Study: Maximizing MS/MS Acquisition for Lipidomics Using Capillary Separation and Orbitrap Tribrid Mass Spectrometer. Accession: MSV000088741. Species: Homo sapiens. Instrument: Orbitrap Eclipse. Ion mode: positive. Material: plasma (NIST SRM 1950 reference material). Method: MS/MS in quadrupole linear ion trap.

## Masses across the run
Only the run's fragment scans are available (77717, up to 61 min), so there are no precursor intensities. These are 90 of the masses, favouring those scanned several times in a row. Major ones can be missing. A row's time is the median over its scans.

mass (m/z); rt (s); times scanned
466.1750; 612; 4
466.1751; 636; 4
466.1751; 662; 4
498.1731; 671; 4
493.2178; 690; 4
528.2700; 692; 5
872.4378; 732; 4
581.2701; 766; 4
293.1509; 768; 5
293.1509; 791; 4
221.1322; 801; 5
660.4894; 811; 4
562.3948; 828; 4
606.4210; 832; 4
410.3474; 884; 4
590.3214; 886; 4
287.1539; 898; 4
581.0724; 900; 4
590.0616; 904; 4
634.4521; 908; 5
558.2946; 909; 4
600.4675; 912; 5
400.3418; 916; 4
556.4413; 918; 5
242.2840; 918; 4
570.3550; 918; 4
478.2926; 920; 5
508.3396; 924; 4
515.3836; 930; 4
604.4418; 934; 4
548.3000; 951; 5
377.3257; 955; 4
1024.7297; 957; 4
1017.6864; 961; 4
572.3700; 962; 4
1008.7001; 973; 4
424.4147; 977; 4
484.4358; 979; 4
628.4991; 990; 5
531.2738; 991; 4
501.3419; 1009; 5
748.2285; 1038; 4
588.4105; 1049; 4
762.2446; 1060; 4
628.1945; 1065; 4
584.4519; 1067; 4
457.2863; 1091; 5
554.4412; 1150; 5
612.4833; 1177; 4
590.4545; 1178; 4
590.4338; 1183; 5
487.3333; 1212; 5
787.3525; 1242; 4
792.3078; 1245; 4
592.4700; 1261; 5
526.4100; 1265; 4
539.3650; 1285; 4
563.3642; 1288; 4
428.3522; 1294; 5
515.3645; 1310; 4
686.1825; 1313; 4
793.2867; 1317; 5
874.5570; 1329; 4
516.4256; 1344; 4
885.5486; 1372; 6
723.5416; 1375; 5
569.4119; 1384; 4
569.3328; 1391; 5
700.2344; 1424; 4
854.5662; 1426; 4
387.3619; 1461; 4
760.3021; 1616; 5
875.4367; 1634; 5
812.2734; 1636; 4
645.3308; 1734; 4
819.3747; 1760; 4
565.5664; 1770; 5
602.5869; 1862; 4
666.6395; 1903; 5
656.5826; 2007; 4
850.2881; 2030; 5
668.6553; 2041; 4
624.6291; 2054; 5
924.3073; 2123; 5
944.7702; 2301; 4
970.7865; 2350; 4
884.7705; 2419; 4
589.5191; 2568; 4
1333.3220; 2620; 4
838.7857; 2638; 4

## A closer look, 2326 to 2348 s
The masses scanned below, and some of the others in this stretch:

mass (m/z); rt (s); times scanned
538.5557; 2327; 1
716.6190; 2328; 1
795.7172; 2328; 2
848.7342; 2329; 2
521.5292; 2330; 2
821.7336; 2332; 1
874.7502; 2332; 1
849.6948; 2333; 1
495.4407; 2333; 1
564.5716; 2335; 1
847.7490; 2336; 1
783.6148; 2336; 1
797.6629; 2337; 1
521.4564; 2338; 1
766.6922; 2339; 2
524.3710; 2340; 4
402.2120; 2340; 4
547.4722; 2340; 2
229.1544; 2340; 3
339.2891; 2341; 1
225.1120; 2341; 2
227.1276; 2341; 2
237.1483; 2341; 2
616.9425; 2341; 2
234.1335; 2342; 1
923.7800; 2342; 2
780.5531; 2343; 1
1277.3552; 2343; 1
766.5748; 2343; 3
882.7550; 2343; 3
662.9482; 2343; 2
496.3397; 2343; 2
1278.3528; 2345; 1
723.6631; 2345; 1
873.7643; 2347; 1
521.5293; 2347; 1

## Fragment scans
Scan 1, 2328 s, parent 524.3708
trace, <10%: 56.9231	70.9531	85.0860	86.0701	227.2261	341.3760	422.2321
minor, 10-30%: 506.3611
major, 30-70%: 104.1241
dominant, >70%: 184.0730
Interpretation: The ion is C26H55NO7P+. Class: Glycerophospholipids.
Peak formulas, by exact mass:
  184.0730 = C5H15NO4P+

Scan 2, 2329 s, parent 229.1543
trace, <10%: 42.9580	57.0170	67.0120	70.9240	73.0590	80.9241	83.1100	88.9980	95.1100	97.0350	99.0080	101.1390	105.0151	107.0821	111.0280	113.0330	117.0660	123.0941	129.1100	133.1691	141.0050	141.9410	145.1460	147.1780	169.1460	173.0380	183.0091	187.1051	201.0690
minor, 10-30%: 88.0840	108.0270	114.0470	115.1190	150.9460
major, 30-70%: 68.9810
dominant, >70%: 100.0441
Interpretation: Ion formula probably C11H21N2O3+. This scan alone may not settle the call. Some main peaks are unassigned, so the spectrum may be mixed.

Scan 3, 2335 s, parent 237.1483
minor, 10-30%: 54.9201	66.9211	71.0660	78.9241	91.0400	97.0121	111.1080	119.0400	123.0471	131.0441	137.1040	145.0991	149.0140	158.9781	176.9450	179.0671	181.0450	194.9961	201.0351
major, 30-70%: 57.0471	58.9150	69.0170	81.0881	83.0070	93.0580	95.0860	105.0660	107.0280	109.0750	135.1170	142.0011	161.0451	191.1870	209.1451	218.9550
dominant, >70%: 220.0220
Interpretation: No confident formula. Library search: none.

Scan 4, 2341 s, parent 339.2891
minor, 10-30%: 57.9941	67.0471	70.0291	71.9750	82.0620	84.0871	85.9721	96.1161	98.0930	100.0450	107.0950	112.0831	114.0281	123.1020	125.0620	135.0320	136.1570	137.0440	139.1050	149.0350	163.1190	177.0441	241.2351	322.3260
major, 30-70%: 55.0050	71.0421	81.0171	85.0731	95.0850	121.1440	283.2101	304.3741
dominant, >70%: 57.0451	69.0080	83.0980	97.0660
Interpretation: No confident formula. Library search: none.

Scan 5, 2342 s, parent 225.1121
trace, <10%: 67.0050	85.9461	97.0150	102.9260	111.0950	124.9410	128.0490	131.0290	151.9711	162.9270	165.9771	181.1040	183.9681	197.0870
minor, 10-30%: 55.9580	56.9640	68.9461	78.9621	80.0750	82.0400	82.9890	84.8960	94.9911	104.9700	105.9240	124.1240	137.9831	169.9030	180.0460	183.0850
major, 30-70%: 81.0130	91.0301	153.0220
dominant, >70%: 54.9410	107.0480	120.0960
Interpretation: Ion formula probably C12H17O4+. Some main peaks are unassigned, so the spectrum may be mixed.

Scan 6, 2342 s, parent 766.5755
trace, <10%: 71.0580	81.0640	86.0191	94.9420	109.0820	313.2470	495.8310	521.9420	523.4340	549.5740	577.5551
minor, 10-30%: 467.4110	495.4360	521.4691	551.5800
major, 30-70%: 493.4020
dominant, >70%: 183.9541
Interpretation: Ion formula probably C44H81NO7P+. This scan alone may not settle the call.

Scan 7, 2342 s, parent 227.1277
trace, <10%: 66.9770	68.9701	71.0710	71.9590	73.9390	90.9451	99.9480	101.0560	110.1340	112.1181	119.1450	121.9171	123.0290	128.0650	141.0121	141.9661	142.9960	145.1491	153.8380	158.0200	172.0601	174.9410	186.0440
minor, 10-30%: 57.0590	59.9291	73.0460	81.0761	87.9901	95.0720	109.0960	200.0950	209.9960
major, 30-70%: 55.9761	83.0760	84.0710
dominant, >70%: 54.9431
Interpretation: The ion is C12H19O4+. This scan alone may not settle the call. Some main peaks are unassigned, so the spectrum may be mixed.

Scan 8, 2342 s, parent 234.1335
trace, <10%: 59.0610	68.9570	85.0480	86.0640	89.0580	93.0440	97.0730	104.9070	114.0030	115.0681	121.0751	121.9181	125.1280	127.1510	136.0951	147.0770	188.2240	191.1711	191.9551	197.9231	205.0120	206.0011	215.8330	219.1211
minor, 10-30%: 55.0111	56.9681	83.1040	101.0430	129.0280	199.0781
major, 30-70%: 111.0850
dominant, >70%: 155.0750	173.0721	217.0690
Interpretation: Ion formula probably C10H20NO5+. This scan alone may not settle the call. Some main peaks are unassigned, so the spectrum may be mixed.

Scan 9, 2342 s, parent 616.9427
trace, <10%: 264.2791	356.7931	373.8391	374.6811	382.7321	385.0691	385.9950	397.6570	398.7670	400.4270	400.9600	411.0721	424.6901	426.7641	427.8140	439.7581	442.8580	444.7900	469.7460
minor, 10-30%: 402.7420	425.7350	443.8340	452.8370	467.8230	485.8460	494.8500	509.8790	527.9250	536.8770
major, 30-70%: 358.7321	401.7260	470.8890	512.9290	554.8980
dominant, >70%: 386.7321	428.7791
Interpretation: Likely inorganic or metal-containing ion.

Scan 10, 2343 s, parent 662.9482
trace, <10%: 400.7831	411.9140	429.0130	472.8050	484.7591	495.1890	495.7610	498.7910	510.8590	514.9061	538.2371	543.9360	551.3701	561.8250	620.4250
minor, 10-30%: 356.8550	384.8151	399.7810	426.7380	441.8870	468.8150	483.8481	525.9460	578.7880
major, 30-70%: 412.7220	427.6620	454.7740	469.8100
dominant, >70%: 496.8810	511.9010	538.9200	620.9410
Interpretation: Likely inorganic or metal-containing ion.

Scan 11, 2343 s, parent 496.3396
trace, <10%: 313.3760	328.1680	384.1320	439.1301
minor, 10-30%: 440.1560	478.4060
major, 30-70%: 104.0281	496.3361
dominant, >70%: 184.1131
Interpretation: The ion is C24H51NO7P+. This scan alone may not settle the call.

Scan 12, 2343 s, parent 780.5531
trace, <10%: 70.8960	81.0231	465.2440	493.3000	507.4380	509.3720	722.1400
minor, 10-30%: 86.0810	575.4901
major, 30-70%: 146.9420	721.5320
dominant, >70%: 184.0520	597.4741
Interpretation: Ion C42H80NNaO8P+, likely [M+Na]+ of C42H80NO8P; structure open. This scan alone may not settle the call.

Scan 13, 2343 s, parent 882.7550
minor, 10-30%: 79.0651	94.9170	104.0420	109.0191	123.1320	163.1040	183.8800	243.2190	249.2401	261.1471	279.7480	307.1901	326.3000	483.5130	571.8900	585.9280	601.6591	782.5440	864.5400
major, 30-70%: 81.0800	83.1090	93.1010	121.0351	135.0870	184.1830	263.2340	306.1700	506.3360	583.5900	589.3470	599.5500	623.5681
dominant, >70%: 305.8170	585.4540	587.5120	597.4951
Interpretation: The ion is C56H100NO6+.

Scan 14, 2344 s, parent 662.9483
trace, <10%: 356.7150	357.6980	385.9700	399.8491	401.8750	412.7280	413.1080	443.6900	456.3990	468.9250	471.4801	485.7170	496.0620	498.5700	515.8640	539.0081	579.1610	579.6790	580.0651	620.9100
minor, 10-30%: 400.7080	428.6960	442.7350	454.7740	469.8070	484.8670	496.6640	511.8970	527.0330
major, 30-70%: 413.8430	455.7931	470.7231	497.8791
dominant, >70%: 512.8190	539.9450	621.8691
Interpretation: Likely inorganic or metal-containing ion.

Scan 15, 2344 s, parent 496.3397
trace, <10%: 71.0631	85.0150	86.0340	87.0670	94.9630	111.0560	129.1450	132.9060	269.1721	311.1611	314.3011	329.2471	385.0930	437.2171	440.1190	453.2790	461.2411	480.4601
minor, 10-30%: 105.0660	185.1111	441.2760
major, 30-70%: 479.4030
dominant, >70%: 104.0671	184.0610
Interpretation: Ion formula probably C24H51NO7P+. This scan alone may not settle the call.

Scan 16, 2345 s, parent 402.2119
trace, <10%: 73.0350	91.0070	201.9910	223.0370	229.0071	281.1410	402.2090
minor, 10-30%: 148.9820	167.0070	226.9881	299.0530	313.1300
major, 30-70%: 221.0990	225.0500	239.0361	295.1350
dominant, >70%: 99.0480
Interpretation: Likely siloxane background ion. This scan alone may not settle the call.

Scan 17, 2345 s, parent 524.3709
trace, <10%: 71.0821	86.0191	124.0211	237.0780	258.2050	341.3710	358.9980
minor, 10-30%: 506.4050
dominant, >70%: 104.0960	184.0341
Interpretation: Ion formula probably C26H55NO7P+. This scan alone may not settle the call. Some main peaks are unassigned, so the spectrum may be mixed.

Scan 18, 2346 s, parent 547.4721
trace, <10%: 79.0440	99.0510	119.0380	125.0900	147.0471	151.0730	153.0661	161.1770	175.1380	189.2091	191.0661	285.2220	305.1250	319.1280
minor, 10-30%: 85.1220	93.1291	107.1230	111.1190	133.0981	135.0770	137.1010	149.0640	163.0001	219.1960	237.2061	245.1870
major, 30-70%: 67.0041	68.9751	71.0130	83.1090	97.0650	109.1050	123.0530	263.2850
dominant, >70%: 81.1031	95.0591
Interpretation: No confident formula. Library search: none.

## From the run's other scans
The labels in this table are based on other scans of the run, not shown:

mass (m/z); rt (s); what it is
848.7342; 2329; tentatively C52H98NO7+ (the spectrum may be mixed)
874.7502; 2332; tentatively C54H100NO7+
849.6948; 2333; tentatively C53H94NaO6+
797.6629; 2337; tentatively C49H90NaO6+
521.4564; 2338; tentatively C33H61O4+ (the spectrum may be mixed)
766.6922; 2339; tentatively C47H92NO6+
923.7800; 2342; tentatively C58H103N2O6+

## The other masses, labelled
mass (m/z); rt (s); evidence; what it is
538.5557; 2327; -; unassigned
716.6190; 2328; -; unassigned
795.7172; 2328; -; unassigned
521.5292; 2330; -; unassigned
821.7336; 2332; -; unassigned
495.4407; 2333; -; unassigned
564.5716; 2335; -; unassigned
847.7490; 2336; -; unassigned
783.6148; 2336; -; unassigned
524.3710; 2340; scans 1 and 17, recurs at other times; C26H55NO7P+ (perhaps background, or a peak's tail)
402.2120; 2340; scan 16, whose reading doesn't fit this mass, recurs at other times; unassigned (perhaps background, or a peak's tail)
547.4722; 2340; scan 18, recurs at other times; unassigned (perhaps background, or a peak's tail)
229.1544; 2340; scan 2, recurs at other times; tentatively C11H21N2O3+ (the spectrum may be mixed) (perhaps background, or a peak's tail)
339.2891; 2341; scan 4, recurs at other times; unassigned (perhaps background, or a peak's tail)
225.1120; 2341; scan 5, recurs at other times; tentatively C12H17O4+ (the spectrum may be mixed) (perhaps background, or a peak's tail)
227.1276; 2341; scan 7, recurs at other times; probably C12H19O4+ (the spectrum may be mixed) (perhaps background, or a peak's tail)
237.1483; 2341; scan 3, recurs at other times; unassigned (perhaps background, or a peak's tail)
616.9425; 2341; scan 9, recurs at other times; probably an inorganic or metal-containing ion (perhaps background, or a peak's tail)
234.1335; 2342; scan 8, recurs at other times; tentatively C10H20NO5+ (the spectrum may be mixed) (perhaps background, or a peak's tail)
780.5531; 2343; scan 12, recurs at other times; probably C42H80NO8P [M+Na]+ (perhaps background, or a peak's tail)
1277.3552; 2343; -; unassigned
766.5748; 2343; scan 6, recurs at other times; tentatively C44H81NO7P+ (perhaps background, or a peak's tail)
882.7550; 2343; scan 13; probably C56H100NO6+
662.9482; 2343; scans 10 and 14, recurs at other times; probably an inorganic or metal-containing ion (perhaps background, or a peak's tail)
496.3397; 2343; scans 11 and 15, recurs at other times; probably C24H51NO7P+ (perhaps background, or a peak's tail)
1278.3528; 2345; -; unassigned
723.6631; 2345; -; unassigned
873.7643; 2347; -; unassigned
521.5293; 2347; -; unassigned